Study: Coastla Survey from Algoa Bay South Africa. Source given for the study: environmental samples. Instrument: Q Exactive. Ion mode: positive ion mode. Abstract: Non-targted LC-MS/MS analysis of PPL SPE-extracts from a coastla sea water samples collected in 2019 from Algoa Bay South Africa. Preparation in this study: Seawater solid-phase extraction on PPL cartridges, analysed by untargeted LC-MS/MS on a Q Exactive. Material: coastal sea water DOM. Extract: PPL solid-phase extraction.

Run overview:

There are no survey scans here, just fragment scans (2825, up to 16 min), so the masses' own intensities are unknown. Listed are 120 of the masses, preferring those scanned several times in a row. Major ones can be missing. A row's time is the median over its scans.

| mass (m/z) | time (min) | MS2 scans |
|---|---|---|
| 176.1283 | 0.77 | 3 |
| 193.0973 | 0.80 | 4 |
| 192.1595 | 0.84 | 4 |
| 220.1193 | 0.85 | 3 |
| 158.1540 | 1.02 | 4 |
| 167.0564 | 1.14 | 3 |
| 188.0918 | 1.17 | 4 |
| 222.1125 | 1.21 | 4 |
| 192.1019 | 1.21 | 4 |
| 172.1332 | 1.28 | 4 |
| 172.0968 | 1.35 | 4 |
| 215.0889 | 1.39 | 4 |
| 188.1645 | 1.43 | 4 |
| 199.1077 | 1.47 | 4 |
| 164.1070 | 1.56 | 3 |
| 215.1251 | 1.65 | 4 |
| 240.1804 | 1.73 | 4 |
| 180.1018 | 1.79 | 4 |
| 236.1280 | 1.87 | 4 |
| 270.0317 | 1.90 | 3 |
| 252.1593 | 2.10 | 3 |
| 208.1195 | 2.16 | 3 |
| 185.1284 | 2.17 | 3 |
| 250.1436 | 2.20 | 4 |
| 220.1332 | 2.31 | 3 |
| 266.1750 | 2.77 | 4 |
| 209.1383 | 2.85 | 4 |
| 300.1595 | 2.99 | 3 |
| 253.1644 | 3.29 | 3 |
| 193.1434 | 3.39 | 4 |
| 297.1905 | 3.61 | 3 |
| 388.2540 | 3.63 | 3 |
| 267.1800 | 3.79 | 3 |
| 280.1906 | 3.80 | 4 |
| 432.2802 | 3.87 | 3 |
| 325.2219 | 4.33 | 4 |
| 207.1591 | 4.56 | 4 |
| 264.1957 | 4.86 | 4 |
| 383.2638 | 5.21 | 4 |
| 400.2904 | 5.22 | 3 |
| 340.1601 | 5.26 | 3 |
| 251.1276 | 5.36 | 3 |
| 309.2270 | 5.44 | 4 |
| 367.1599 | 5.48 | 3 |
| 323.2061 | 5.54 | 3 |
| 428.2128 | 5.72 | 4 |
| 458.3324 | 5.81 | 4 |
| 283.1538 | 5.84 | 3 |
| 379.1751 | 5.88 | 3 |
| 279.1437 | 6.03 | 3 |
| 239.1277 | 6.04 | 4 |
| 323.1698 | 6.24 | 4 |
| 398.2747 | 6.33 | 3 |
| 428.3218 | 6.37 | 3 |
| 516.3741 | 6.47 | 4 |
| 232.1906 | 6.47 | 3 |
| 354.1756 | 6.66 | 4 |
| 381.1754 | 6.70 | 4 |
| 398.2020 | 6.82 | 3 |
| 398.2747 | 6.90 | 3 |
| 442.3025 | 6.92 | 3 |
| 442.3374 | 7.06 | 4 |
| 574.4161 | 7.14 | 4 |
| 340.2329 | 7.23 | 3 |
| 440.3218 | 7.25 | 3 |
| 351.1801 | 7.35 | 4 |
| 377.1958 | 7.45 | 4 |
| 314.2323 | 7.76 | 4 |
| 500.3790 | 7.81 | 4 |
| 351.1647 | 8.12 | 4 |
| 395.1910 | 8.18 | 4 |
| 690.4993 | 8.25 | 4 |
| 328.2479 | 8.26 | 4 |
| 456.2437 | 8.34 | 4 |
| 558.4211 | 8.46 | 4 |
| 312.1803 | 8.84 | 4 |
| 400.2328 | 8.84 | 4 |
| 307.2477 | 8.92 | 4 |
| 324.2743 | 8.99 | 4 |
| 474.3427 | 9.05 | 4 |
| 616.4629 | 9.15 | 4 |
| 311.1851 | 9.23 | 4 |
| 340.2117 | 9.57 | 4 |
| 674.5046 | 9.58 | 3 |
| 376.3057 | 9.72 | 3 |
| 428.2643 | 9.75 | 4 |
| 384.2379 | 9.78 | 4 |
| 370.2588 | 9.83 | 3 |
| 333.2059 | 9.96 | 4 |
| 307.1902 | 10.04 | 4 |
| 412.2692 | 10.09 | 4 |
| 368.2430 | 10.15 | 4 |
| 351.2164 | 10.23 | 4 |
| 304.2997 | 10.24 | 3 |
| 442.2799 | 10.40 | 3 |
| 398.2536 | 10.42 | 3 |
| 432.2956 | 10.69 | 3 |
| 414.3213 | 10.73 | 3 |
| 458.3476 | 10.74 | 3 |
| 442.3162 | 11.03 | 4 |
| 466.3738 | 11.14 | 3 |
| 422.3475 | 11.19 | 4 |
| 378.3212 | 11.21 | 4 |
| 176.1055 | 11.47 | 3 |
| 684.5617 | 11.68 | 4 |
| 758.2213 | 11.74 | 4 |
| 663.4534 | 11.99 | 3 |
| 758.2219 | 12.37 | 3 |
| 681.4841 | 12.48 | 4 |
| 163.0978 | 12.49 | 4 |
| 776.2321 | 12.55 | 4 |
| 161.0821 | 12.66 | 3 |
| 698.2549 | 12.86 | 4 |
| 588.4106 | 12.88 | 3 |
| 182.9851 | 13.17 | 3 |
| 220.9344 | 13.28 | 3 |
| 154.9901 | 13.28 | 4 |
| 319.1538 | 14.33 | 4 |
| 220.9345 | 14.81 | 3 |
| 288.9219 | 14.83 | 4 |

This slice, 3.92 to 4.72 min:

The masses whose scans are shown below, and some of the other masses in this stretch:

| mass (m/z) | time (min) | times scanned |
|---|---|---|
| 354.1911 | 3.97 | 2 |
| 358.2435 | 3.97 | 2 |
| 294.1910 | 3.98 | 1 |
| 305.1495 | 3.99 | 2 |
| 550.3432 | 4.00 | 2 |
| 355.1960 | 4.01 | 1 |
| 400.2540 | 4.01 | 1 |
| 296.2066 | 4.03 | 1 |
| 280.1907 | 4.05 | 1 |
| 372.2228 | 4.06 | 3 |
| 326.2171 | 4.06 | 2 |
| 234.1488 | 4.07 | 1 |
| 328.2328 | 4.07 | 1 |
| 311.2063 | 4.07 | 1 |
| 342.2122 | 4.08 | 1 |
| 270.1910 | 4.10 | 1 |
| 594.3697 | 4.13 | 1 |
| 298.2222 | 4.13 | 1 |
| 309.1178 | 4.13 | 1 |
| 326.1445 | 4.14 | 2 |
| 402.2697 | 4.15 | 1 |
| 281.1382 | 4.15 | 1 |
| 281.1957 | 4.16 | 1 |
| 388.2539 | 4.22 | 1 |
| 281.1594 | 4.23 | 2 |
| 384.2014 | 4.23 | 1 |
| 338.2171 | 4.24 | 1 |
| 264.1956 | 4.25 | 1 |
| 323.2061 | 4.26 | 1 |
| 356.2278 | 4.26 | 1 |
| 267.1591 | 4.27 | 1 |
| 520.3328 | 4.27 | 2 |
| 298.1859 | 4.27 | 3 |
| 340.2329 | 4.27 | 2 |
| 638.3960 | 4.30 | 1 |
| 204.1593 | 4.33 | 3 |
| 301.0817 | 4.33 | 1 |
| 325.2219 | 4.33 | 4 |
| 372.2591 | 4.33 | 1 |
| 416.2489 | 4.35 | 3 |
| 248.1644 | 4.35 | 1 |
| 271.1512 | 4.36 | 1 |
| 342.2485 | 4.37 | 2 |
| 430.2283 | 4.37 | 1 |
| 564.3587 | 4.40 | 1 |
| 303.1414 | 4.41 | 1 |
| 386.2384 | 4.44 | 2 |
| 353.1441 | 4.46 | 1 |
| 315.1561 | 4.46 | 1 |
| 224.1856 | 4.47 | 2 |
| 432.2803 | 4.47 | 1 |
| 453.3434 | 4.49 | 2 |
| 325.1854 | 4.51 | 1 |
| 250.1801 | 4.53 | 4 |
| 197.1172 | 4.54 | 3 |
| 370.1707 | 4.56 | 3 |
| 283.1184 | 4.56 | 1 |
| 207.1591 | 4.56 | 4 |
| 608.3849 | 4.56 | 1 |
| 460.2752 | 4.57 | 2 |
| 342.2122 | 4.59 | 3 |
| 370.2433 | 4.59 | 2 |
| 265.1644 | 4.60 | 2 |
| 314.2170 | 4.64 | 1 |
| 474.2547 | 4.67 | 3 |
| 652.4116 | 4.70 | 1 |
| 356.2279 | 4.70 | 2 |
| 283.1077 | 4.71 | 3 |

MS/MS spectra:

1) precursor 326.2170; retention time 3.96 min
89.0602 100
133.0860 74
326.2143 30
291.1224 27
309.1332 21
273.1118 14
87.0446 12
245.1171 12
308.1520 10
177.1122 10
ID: Likely formula C14H28O7 ([M+NH4]+, ion C14H32NO7+). Estimated probability 0.92.
Annotated peaks: 87.0446 C4H7O2+; 89.0602 C4H9O2+; 177.1122 C8H17O4+ loss of C6H15NO3; 326.2143 C14H32NO7+ precursor
Structure candidates, most likely first: 0.17 21-Crown-7, C1COCCOCCOCCOCCOCCOCCO1 as [M+NH4]+; 0.10 C=COCCOCCOCCOCCOCCOCCO as [M+NH4]+; 0.04 NCCOCCOCCOCCOCCOCCOCCO as [M+H]+; 0.69 other

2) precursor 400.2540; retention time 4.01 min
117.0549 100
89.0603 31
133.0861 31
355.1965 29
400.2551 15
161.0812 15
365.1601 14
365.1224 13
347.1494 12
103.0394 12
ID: Likely formula C17H34O9 ([M+NH4]+, ion C17H38NO9+). Estimated probability 0.96.
Annotated peaks: 89.0603 C4H9O2+; 103.0394 C4H7O3+; 117.0549 C5H9O3+; 161.0812 C7H13O4+; 355.1965 C15H31O9+ loss of C2H7N; 400.2551 C17H38NO9+ precursor
Structure candidates for C17H34O9 [M+NH4]+, most likely first: 0.44 CCOC(=O)CCOCCOCCOCCOCCOCCOCCO; 0.03 CCOCCOCCOCCOCCOCCOCCOCC(=O)OC; 0.53 other

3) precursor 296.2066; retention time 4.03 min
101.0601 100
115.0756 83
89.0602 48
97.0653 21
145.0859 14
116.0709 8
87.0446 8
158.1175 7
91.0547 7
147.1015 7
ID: Likely formula C13H26O6 ([M+NH4]+, ion C13H30NO6+). Estimated probability 0.92.
Annotated peaks: 87.0446 C4H7O2+; 89.0602 C4H9O2+; 91.0547 C7H7+; 97.0653 C6H9O+; 101.0601 C5H9O2+; 115.0756 C6H11O2+; 145.0859 C7H13O3+; 147.1015 C7H15O3+ loss of C6H15NO3; 158.1175 C8H16NO2+

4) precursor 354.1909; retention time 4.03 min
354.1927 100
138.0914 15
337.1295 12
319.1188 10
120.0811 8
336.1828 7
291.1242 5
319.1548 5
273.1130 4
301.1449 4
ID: Likely formula C18H27NO6 ([M+H]+, ion C18H28NO6+). Estimated probability 0.93.
Annotated peaks: 120.0811 C8H10N+; 138.0914 C8H12NO+; 273.1130 C16H17O4+; 319.1548 C18H23O5+ loss of H2O + NH3; 354.1927 C18H28NO6+ precursor

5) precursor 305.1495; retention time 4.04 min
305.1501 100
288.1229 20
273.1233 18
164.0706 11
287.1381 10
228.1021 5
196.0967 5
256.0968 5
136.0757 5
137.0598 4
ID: Composition C16H21N2O4+; not identified further. Estimated probability 0.98.
Annotated peaks: 136.0757 C8H10NO+ loss of C8H11NO3; 137.0598 C8H9O2+ loss of C8H12N2O2; 164.0706 C9H10NO2+ loss of C7H11NO2; 196.0967 C10H14NO3+ loss of C6H7NO; 228.1021 C14H14NO2+ loss of C2H7NO2; 256.0968 C15H14NO3+; 273.1233 C15H17N2O3+ loss of CH4O; 288.1229 C16H18NO4+ loss of NH3; 305.1501 C16H21N2O4+ precursor

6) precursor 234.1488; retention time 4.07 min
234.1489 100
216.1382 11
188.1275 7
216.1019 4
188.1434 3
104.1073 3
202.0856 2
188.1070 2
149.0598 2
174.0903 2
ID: Composition C14H20NO2+; not identified further. Estimated probability 0.98.
Annotated peaks: 104.1073 C5H14NO+ loss of C9H6O; 149.0598 C9H9O2+ loss of C5H11N; 188.1070 C12H14NO+ loss of C2H6O; 188.1434 C13H18N+ loss of CH2O2; 216.1382 C14H18NO+ loss of H2O; 234.1489 C14H20NO2+ precursor

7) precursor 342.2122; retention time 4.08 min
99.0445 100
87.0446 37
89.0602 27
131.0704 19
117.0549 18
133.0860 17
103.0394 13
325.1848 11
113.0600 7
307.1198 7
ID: Likely formula C14H28O8 ([M+NH4]+, ion C14H32NO8+). Estimated probability 0.97.
Annotated peaks: 87.0446 C4H7O2+; 89.0602 C4H9O2+; 99.0445 C5H7O2+; 103.0394 C4H7O3+; 113.0600 C6H9O2+; 117.0549 C5H9O3+; 131.0704 C6H11O3+
Structure candidates for C14H28O8 [M+NH4]+, most likely first: 0.23 COC(=O)CCOCCOCCOCCOCCOCCO; 0.77 other

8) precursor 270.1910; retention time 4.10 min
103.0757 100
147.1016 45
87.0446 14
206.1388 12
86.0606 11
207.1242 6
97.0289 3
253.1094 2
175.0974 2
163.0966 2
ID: Likely formula C11H24O6 ([M+NH4]+, ion C11H28NO6+). Estimated probability 0.97.
Annotated peaks: 87.0446 C4H7O2+; 103.0757 C5H11O2+; 147.1016 C7H15O3+; 206.1388 C9H20NO4+
Structure candidates for C11H24O6 [M+NH4]+, most likely first: 0.33 1,1-dimethoxy-2-[2-[2-(2-methoxyethoxy)ethoxy]ethoxy]ethane, COCCOCCOCCOCC(OC)OC; 0.31 2,5,8,11,14-Pentaoxahexadecan-16-ol, COCCOCCOCCOCCOCCO; 0.36 other

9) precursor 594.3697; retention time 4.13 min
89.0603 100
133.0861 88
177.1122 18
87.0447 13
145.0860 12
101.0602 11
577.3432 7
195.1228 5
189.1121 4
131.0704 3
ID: Likely formula C25H52O14 ([M+NH4]+, ion C25H56NO14+). Estimated probability 0.97.
Annotated peaks: 87.0447 C4H7O2+; 89.0603 C4H9O2+; 101.0602 C5H9O2+; 145.0860 C7H13O3+; 177.1122 C8H17O4+; 189.1121 C9H17O4+; 195.1228 C8H19O5+; 577.3432 C25H53O14+ loss of NH3
Structure candidates for C25H52O14 [M+NH4]+, most likely first: 0.07 OCCOCCOCCOCCOCCOCCOCC(O)COCCOCCOCCOCCOCCO (in silico); 0.05 OCCOCCOCCOCCOCCOCCOCCOCCOCCOCCOCCOCC(O)CO (in silico); 0.04 COC(O)COCCOCCOCCOCCOCCOCCOCCOCCOCCOCCOCCO; 0.03 OCCOCCOCCOCCOCCOCCOCCOCC(O)COCCOCCOCCOCCO (in silico); 0.81 other

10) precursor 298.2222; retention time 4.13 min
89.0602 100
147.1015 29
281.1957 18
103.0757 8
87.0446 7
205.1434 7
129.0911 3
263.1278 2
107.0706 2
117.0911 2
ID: Likely formula C13H28O6 ([M+NH4]+, ion C13H32NO6+). Estimated probability 0.96.
Annotated peaks: 87.0446 C4H7O2+; 89.0602 C4H9O2+; 103.0757 C5H11O2+; 147.1015 C7H15O3+; 205.1434 C10H21O4+; 281.1957 C13H29O6+ loss of NH3
Structure candidates for C13H28O6 [M+NH4]+, most likely first: 0.09 OCCCOCCCOCCCOCCOCCO (in silico); 0.03 OCCCOCC(COCCCO)COCCCO; 0.03 COCCOCCCOCCOCCOCCOC (in silico); 0.03 OCCCOCCCOCCOCCOCCCO (in silico); 0.82 other

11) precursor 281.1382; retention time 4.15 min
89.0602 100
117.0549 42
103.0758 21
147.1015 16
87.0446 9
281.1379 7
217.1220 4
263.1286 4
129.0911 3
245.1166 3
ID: Likely formula C15H20O5 ([M+H]+, ion C15H21O5+). Estimated probability 0.93.
Annotated peaks: 87.0446 C4H7O2+ loss of C11H14O3; 89.0602 C4H9O2+ loss of C11H12O3; 103.0758 C5H11O2+ loss of C10H10O3; 117.0549 C5H9O3+ loss of C10H12O2; 147.1015 C7H15O3+ loss of C8H6O2; 217.1220 C14H17O2+ loss of CH2O2 + H2O; 263.1286 C15H19O4+ loss of H2O; 281.1379 C15H21O5+ precursor

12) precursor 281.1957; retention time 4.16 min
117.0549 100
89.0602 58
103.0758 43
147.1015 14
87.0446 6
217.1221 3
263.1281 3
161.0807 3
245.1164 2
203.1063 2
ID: Elutes with scan 10, and together they fit one molecule, C13H28O6, as [M+NH4]+ there and [M+H]+ here. The ion is then C13H29O6+.
Annotated peaks: 87.0446 C4H7O2+; 89.0602 C4H9O2+ loss of C9H20O4; 103.0758 C5H11O2+ loss of C8H18O4; 117.0549 C5H9O3+; 147.1015 C7H15O3+ loss of C6H14O3

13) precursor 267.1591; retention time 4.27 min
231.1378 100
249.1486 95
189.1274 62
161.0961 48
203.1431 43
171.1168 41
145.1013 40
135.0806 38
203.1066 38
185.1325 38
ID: Composition C15H23O4+; not identified further. Estimated probability 1.00.
Annotated peaks: 145.1013 C11H13+ loss of C4H10O4; 161.0961 C11H13O+ loss of C4H10O3; 171.1168 C13H15+; 185.1325 C14H17+; 189.1274 C13H17O+ loss of C2H6O3; 203.1066 C13H15O2+; 203.1431 C14H19O+ loss of CH2O2 + H2O; 231.1378 C15H19O2+ loss of 2 H2O; 249.1486 C15H21O3+ loss of H2O

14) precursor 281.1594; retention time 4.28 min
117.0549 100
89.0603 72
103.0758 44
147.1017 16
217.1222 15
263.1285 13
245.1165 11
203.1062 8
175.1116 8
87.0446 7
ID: Likely formula C12H24O7 ([M+H]+, ion C12H25O7+). Estimated probability 0.96.
Annotated peaks: 87.0446 C4H7O2+ loss of C8H18O5; 89.0603 C4H9O2+ loss of C8H16O5; 103.0758 C5H11O2+ loss of C7H14O5; 117.0549 C5H9O3+ loss of C7H16O4; 147.1017 C7H15O3+ loss of C5H10O4
Structure candidates for C12H24O7 [M+H]+, most likely first: 0.47 COCCOCCOCCOCCOCC(=O)OC; 0.04 COCCOCCOCCOCCOC(=O)COC; 0.49 other

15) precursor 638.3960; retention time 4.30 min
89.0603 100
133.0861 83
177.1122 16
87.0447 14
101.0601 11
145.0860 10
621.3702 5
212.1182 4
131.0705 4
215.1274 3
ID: Likely formula C27H56O15 ([M+NH4]+, ion C27H60NO15+). Estimated probability 0.96.
Annotated peaks: 87.0447 C4H7O2+; 89.0603 C4H9O2+; 101.0601 C5H9O2+; 145.0860 C7H13O3+; 177.1122 C8H17O4+; 621.3702 C27H57O15+ loss of NH3
Structure candidates for C27H56O15 [M+NH4]+, most likely first: 0.11 OCCOCCOCCOCCOCCOCCOCCOCCOCCOCCOCCOCOCCOCCO; 0.10 OCCOCCOCCOCCOCCOCCOCC(O)COCCOCCOCCOCCOCCOCCO (in silico); 0.79 other

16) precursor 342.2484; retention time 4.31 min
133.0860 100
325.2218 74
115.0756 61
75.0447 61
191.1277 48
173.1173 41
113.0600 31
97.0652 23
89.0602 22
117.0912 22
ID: Likely formula C15H32O7 ([M+NH4]+, ion C15H36NO7+). Estimated probability 0.98.
Annotated peaks: 75.0447 C3H7O2+; 89.0602 C4H9O2+; 97.0652 C6H9O+; 113.0600 C6H9O2+; 115.0756 C6H11O2+; 117.0912 C6H13O2+; 173.1173 C9H17O3+; 325.2218 C15H33O7+ loss of NH3
Structure candidates for C15H32O7 [M+NH4]+, most likely first: 0.12 CC(O)COCC(COCC(C)OCC(C)O)OCC(C)O; 0.88 other

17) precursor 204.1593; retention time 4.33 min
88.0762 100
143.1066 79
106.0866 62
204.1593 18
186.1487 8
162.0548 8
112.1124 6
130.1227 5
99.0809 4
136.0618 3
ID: Composition C10H22NO3+; not identified further. Estimated probability 1.00.
Annotated peaks: 88.0762 C4H10NO+ loss of C6H12O2; 99.0809 C6H11O+ loss of C4H11NO2; 106.0866 C4H12NO2+ loss of C6H10O; 112.1124 C7H14N+ loss of C3H8O3; 130.1227 C7H16NO+ loss of C3H6O2; 143.1066 C8H15O2+ loss of C2H7NO; 186.1487 C10H20NO2+ loss of H2O; 204.1593 C10H22NO3+ precursor

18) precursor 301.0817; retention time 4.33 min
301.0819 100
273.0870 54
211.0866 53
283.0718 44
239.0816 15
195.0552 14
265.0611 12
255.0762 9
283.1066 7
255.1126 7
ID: Likely formula C15H12N2O5 ([M+H]+, ion C15H13N2O5+). Estimated probability 0.92.
Annotated peaks: 195.0552 C12H7N2O+ loss of C3H6O4; 211.0866 C13H11N2O+ loss of C2H2O4; 239.0816 C14H11N2O2+ loss of CH2O3; 255.0762 C14H11N2O3+ loss of CH2O2; 265.0611 C15H9N2O3+ loss of 2 H2O; 273.0870 C14H13N2O4+ loss of CO; 283.0718 C15H11N2O4+ loss of H2O; 301.0819 C15H13N2O5+ precursor
Structure candidates for C15H12N2O5 [M+H]+, most likely first: 0.19 O=C(O)CC(O)c1nc(C(=O)O)cc2c1[nH]c1ccccc12 (in silico); 0.03 O=C(O)c1cc2c([nH]c3ccccc32)c(CC(O)C(=O)O)n1 (in silico); 0.78 other

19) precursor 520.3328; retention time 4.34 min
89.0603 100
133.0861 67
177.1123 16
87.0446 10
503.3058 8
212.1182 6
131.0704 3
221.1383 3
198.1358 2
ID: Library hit: undecaethylene glycol; C22H46O12; [M+NH4]+; OCCOCCOCCOCCOCCOCCOCCOCCOCCOCCOCCO. Regioisomers cannot be ruled out by MS2.
Annotated peaks: 87.0446 C4H7O2+; 89.0603 C4H9O2+ (*CCOCCO); 131.0704 C6H11O3+; 177.1123 C8H17O4+ (*CCOCCOCCOCCO); 221.1383 C10H21O5+ (*CCOCCOCCOCCOCCO); 503.3058 C22H47O12+ loss of NH3

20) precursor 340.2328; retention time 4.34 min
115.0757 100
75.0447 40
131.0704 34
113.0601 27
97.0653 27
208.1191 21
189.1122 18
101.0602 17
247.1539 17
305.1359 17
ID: Likely formula C15H30O7 ([M+NH4]+, ion C15H34NO7+). Estimated probability 0.96.
Annotated peaks: 75.0447 C3H7O2+; 97.0653 C6H9O+; 101.0602 C5H9O2+; 113.0601 C6H9O2+; 115.0757 C6H11O2+; 131.0704 C6H11O3+; 247.1539 C12H23O5+

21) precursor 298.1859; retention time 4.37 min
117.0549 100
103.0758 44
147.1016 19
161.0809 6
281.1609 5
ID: Comes out with scan 14, and the two masses fit one molecule, C12H24O7, as [M+H]+ there and [M+NH4]+ here. The ion is then C12H28NO7+.
Annotated peaks: 103.0758 C5H11O2+ loss of C7H17NO5; 117.0549 C5H9O3+; 147.1016 C7H15O3+ loss of C5H13NO4; 161.0809 C7H13O4+
Structure candidates for C12H24O7 [M+NH4]+, most likely first: 0.43 COCCOCCOCCOCCOCC(=O)OC; 0.25 COCCOCCOCCOCCOC(=O)COC; 0.32 other

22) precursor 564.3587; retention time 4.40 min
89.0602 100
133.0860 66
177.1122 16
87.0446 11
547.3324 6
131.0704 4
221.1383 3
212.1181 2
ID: Putatively dodecaethylene glycol (C24H50O13, [M+NH4]+): OCCOCCOCCOCCOCCOCCOCCOCCOCCOCCOCCOCCO.
Annotated peaks: 87.0446 C4H7O2+; 89.0602 C4H9O2+ (*CCOCCO); 131.0704 C6H11O3+; 177.1122 C8H17O4+ (*CCOCCOCCOCCO); 221.1383 C10H21O5+ (*CCOCCOCCOCCOCCO); 547.3324 C24H51O13+ loss of NH3

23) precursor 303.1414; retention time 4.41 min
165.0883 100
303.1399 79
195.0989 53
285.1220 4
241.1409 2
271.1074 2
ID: Likely formula C12H24O7 ([M+Na]+, ion C12H24NaO7+). Another ion of the same compound would help confirm this. Estimated probability 0.92.
Annotated peaks: 165.0883 C8H14NaO2+ loss of C4H10O5; 195.0989 C9H16NaO3+ loss of C3H8O4; 303.1399 C12H24NaO7+ precursor

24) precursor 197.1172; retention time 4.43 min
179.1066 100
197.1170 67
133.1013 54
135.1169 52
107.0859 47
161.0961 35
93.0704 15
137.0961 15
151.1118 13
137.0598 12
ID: Level 2: Loliolide | C11H16O3 | [M+H]+ | CC1(C)CC(O)CC2(C)OC(=O)C=C12.
Annotated peaks: 93.0704 C7H9+ loss of C4H8O3; 107.0859 C8H11+ loss of C3H6O3; 135.1169 C10H15+ loss of CH2O3; 137.0598 C8H9O2+ loss of C3H8O; 137.0961 C9H13O+ loss of C2H4O2; 151.1118 C10H15O+ loss of CH2O2; 161.0961 C11H13O+ loss of 2 H2O; 179.1066 C11H15O2+ loss of H2O; 197.1170 C11H17O3+ precursor

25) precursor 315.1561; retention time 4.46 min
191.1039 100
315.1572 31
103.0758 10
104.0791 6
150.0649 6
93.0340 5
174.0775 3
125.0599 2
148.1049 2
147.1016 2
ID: Likely formula C15H18N6O2 ([M+H]+, ion C15H19N6O2+). Estimated probability 0.91.
Annotated peaks: 93.0340 C6H5O+; 103.0758 C5H11O2+; 191.1039 C8H11N6+ loss of C7H8O2; 315.1572 C15H19N6O2+ precursor
Structure candidates for C15H18N6O2 [M+H]+, most likely first: 0.17 COC(=O)C1C=CC(n2cnc3c(NC4CC4)nc(N)nc32)C1 (in silico); 0.83 other

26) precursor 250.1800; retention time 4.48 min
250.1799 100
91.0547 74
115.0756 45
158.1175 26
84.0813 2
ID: Likely formula C15H24NO2 ([M]+, ion C15H24NO2+). Estimated probability 0.76.
Annotated peaks: 91.0547 C7H7+ loss of C8H17NO2; 115.0756 C6H11O2+ loss of C9H13N; 158.1175 C8H16NO2+ loss of C7H8; 250.1799 C15H24NO2+ precursor
Structure candidates for C15H24NO2 [M]+, most likely first: 0.08 COC(=O)CCCC[N+](C)(C)Cc1ccccc1 (in silico); 0.03 C[N+](C)(CCCCCC(=O)O)Cc1ccccc1 (in silico); 0.03 benzyl-dimethyl-(3-propanoyloxypropyl)azanium, CCC(=O)OCCC[N+](C)(C)Cc1ccccc1; 0.86 other

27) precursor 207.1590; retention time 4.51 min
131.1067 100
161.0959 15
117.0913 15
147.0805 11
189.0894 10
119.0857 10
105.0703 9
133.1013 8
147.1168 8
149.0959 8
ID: Likely formula C10H22O4 ([M+H]+, ion C10H23O4+). Estimated probability 0.99.
Annotated peaks: 105.0703 C8H9+; 117.0913 C6H13O2+ loss of C4H10O2; 119.0857 C9H11+; 131.1067 C7H15O2+ loss of C3H8O2

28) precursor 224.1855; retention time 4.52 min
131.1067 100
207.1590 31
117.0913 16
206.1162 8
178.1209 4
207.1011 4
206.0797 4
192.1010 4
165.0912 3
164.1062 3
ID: Likely formula C10H22O4 ([M+NH4]+, ion C10H26NO4+). Estimated probability 0.97.
Annotated peaks: 117.0913 C6H13O2+; 131.1067 C7H15O2+; 207.1590 C10H23O4+ loss of NH3
Structure candidates for C10H22O4 [M+NH4]+, most likely first: 0.20 COCC(C)OCC(C)OCC(C)O; 0.05 1-[1-(2-methoxypropoxy)propan-2-yloxy]propan-2-ol, COC(C)COCC(C)OCC(C)O; 0.04 3-[3-(3-methoxypropoxy)propoxy]propan-1-ol, COCCCOCCCOCCCO; 0.04 1-[2-(2-methoxypropoxy)propoxy]propan-2-ol, COC(C)COC(C)COCC(C)O; 0.67 other

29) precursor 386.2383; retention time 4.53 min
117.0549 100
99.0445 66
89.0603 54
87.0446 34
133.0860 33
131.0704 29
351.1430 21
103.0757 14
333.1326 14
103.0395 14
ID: Likely formula C16H32O9 ([M+NH4]+, ion C16H36NO9+). Estimated probability 0.97.
Annotated peaks: 87.0446 C4H7O2+; 89.0603 C4H9O2+; 99.0445 C5H7O2+; 103.0395 C4H7O3+; 103.0757 C5H11O2+; 117.0549 C5H9O3+; 131.0704 C6H11O3+
Structure candidates for C16H32O9 [M+NH4]+, most likely first: 0.10 COC(=O)CCOCCOCCOCCOCCOCCOCCO; 0.90 other

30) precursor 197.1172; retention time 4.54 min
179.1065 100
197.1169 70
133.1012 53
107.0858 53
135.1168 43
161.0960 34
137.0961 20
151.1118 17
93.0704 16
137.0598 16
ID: C11H16O3, seen as [M+H]+. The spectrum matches Loliolide, CC1(C)CC(O)CC2(C)OC(=O)C=C12 (MSI level 2).
Annotated peaks: 93.0704 C7H9+ loss of C4H8O3; 107.0858 C8H11+ loss of C3H6O3; 135.1168 C10H15+ loss of CH2O3; 137.0598 C8H9O2+ loss of C3H8O; 137.0961 C9H13O+ loss of C2H4O2; 151.1118 C10H15O+ loss of CH2O2; 161.0960 C11H13O+ loss of 2 H2O; 179.1065 C11H15O2+ loss of H2O; 197.1169 C11H17O3+ precursor

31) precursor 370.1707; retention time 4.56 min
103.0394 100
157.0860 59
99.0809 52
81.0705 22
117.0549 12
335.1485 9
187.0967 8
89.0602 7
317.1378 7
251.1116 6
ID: Likely formula C14H24O10 ([M+NH4]+, ion C14H28NO10+). Estimated probability 0.95.
Annotated peaks: 81.0705 C6H9+; 89.0602 C4H9O2+; 99.0809 C6H11O+; 103.0394 C4H7O3+; 117.0549 C5H9O3+; 157.0860 C8H13O3+; 187.0967 C9H15O4+ loss of C5H13NO6

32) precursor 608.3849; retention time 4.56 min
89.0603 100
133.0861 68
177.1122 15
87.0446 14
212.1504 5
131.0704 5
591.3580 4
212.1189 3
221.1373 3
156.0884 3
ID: HO-PEG13-OH, OCCOCCOCCOCCOCCOCCOCCOCCOCCOCCOCCOCCOCCO; C26H54O14, [M+NH4]+. No standard was run. Estimated probability 0.97.
Annotated peaks: 87.0446 C4H7O2+; 89.0603 C4H9O2+ (*CCOCCO); 131.0704 C6H11O3+; 177.1122 C8H17O4+ (*CCOCCOCCOCCO); 591.3580 C26H55O14+ loss of NH3
Structure candidates for C26H54O14 [M+NH4]+, most likely first: 0.97 HO-PEG13-OH, OCCOCCOCCOCCOCCOCCOCCOCCOCCOCCOCCOCCOCCO; 0.03 other

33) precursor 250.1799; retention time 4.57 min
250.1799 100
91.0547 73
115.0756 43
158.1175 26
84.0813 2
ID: Likely formula C15H24NO2 ([M]+, ion C15H24NO2+). Estimated probability 0.76.
Annotated peaks: 91.0547 C7H7+ loss of C8H17NO2; 115.0756 C6H11O2+ loss of C9H13N; 158.1175 C8H16NO2+ loss of C7H8; 250.1799 C15H24NO2+ precursor
Structure candidates for C15H24NO2 [M]+, most likely first: 0.08 COC(=O)CCCC[N+](C)(C)Cc1ccccc1 (in silico); 0.03 C[N+](C)(CCCCCC(=O)O)Cc1ccccc1 (in silico); 0.03 benzyl-dimethyl-(3-propanoyloxypropyl)azanium, CCC(=O)OCCC[N+](C)(C)Cc1ccccc1; 0.86 other

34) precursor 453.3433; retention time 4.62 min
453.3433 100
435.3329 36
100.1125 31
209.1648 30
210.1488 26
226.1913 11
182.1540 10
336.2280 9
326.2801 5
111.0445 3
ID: Composition C24H45N4O4+; not identified further. Estimated probability 1.00.
Annotated peaks: 100.1125 C6H14N+; 111.0445 C6H7O2+; 182.1540 C11H20NO+; 209.1648 C12H21N2O+; 210.1488 C12H20NO2+; 226.1913 C12H24N3O+; 326.2801 C18H36N3O2+ loss of C6H9NO2; 336.2280 C18H30N3O3+ loss of C6H15NO; 435.3329 C24H43N4O3+ loss of H2O; 453.3433 C24H45N4O4+ precursor

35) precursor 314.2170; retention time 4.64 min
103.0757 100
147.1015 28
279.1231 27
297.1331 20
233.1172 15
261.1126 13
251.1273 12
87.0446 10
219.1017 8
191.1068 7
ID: Likely formula C13H28O7 ([M+NH4]+, ion C13H32NO7+). Estimated probability 0.98.
Annotated peaks: 87.0446 C4H7O2+; 103.0757 C5H11O2+; 147.1015 C7H15O3+
Structure candidates for C13H28O7 [M+NH4]+, most likely first: 0.29 hexaethylene glycol monomethyl ether, COCCOCCOCCOCCOCCOCCO; 0.71 other

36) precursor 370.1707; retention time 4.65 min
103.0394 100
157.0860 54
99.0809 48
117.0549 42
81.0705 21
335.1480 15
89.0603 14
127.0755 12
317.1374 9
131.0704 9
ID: Likely formula C14H24O10 ([M+NH4]+, ion C14H28NO10+). Estimated probability 0.94. Likely class: Carboxylic acids and derivatives.
Annotated peaks: 81.0705 C6H9+; 89.0603 C4H9O2+; 99.0809 C6H11O+; 103.0394 C4H7O3+; 117.0549 C5H9O3+; 127.0755 C7H11O2+; 131.0704 C6H11O3+; 157.0860 C8H13O3+

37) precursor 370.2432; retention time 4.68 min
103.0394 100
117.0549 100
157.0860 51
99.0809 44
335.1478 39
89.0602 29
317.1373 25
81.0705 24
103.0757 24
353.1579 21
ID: Likely formula C16H32O8 ([M+NH4]+, ion C16H36NO8+). Estimated probability 0.90.
Annotated peaks: 81.0705 C6H9+; 89.0602 C4H9O2+; 99.0809 C6H11O+; 103.0394 C4H7O3+; 103.0757 C5H11O2+; 117.0549 C5H9O3+; 157.0860 C8H13O3+

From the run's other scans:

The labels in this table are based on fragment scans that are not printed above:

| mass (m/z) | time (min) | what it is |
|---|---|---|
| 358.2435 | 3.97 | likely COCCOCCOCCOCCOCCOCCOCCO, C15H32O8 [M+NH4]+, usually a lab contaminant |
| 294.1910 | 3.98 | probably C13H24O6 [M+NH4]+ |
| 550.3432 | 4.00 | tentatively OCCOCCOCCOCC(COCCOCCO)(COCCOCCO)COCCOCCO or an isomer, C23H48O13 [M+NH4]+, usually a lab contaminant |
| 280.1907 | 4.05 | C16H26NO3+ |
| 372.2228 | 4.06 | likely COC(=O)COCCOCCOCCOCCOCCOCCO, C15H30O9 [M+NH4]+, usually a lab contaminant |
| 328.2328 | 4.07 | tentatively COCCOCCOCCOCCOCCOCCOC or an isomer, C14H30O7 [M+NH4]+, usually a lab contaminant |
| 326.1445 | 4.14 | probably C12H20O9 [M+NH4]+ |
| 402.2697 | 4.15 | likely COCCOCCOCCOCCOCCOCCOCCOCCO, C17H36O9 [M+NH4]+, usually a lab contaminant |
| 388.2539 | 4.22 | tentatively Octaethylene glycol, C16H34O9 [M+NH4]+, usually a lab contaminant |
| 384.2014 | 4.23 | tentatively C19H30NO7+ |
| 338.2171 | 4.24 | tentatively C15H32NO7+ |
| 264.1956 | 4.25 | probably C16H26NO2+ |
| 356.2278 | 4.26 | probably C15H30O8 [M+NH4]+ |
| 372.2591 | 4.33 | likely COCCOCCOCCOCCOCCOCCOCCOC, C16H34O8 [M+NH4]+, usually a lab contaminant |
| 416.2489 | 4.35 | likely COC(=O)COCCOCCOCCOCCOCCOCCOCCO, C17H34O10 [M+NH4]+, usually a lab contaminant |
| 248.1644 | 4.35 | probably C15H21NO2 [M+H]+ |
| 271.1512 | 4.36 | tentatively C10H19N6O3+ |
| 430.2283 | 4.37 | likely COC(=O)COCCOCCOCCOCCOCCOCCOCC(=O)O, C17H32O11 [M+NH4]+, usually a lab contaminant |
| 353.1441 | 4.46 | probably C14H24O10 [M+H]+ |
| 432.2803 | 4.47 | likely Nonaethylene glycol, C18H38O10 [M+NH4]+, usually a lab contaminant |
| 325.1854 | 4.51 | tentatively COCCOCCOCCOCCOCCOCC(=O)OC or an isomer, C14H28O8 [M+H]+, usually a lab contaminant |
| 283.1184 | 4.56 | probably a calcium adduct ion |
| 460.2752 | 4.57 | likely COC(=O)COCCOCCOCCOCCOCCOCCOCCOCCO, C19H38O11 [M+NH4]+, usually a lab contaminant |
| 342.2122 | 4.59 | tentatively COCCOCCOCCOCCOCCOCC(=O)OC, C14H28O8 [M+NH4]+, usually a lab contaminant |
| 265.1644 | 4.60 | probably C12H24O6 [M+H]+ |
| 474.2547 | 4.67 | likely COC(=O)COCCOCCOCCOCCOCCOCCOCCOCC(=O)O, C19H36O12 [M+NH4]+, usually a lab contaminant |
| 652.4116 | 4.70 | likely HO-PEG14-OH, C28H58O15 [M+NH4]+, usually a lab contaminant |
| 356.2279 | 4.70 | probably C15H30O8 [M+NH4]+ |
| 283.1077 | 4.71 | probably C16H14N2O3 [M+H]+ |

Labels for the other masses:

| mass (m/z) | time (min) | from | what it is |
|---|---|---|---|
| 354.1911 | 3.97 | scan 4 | probably C18H27NO6 [M+H]+ |
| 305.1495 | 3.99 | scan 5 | C16H21N2O4+ |
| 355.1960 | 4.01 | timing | probably [M+H]+ of the molecule that gives 372.2228 (likely COC(=O)COCCOCCOCCOCCOCCOCCO), usually a lab contaminant |
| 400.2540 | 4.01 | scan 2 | probably C17H34O9 [M+NH4]+ |
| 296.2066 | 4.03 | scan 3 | probably C13H26O6 [M+NH4]+ |
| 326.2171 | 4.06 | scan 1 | probably C14H28O7 [M+NH4]+ |
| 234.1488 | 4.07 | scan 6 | C14H20NO2+ |
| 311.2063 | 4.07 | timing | probably [M+H]+ of the molecule that gives 328.2328 (tentatively COCCOCCOCCOCCOCCOCCOC or an isomer), usually a lab contaminant |
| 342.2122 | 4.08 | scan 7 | probably C14H28O8 [M+NH4]+, in a PEG-type series, so probably a contaminant |
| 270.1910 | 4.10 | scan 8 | probably C11H24O6 [M+NH4]+, in a PEG-type series, so probably a contaminant |
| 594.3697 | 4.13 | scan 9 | probably C25H52O14 [M+NH4]+, in a PEG-type series, so probably a contaminant |
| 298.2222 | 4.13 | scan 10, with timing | probably [M+NH4]+ of the molecule that gives 281.1957 (C13H28O6) |
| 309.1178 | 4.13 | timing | probably [M+H]+ of the molecule that gives 326.1445 (C12H20O9) |
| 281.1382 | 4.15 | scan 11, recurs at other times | probably C15H20O5 [M+H]+ (perhaps background, or a peak's tail) |
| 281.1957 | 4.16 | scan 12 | probably C13H28O6 [M+H]+ |
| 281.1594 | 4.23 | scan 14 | probably C12H24O7 [M+H]+ |
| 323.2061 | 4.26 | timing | probably [M+H]+ of the molecule that gives 340.2329 (C15H30O7) |
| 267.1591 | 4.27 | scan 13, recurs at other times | C15H23O4+ (perhaps background, or a peak's tail) |
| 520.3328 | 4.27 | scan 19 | putatively undecaethylene glycol, C22H46O12 [M+NH4]+, usually a lab contaminant |
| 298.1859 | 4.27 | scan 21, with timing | probably [M+NH4]+ of the molecule that gives 281.1594 (C12H24O7) |
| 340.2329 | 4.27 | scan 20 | probably C15H30O7 [M+NH4]+ |
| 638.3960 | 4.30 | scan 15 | probably C27H56O15 [M+NH4]+, in a PEG-type series, so probably a contaminant |
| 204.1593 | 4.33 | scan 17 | C10H22NO3+ |
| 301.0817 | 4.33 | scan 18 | probably C15H12N2O5 [M+H]+ |
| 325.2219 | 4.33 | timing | probably [M+H]+ of the molecule that gives 342.2485 (C15H32O7) |
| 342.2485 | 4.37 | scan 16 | probably C15H32O7 [M+NH4]+ |
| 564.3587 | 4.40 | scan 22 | putatively dodecaethylene glycol, C24H50O13 [M+NH4]+, usually a lab contaminant |
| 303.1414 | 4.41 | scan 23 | probably C12H24O7 [M+Na]+ |
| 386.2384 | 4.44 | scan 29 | probably C16H32O9 [M+NH4]+, in a PEG-type series, so probably a contaminant |
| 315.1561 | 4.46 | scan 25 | probably C15H18N6O2 [M+H]+ |
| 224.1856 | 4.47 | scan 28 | probably C10H22O4 [M+NH4]+ |
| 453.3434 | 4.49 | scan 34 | C24H45N4O4+ |
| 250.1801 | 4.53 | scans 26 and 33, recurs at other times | probably C15H24NO2 [M]+ (perhaps background, or a peak's tail) |
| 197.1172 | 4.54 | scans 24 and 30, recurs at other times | putatively Loliolide, C11H16O3 [M+H]+ (perhaps background, or a peak's tail) |
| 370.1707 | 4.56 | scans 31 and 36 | probably C14H24O10 [M+NH4]+ |
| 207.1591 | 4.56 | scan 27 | probably C10H22O4 [M+H]+ |
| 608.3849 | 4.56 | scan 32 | HO-PEG13-OH, C26H54O14 [M+NH4]+, usually a lab contaminant |
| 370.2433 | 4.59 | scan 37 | probably C16H32O8 [M+NH4]+ |
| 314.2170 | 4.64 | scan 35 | probably C13H28O7 [M+NH4]+ |

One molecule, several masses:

- At 4.06 min, 2 masses probably come from one molecule, likely COC(=O)COCCOCCOCCOCCOCCOCCO (C15H30O9), usually a lab contaminant: 372.2228 [M+NH4]+ and 355.1960 [M+H]+.
- At 4.07 min, 2 masses probably come from one molecule, tentatively COCCOCCOCCOCCOCCOCCOC or an isomer (C14H30O7), usually a lab contaminant: 328.2328 [M+NH4]+ and 311.2063 [M+H]+.
- At 4.14 min, 2 masses probably come from one molecule, C12H20O9: 326.1445 [M+NH4]+ and 309.1178 [M+H]+.
- At 4.16 min, 2 masses probably come from one molecule, C13H28O6: 281.1957 [M+H]+ and 298.2222 [M+NH4]+.
- At 4.23 min, 2 masses probably come from one molecule, C12H24O7: 281.1594 [M+H]+ and 298.1859 [M+NH4]+.
- At 4.27 min, 2 masses probably come from one molecule, C15H30O7: 340.2329 [M+NH4]+ and 323.2061 [M+H]+.
- At 4.37 min, 2 masses probably come from one molecule, C15H32O7: 342.2485 [M+NH4]+ and 325.2219 [M+H]+.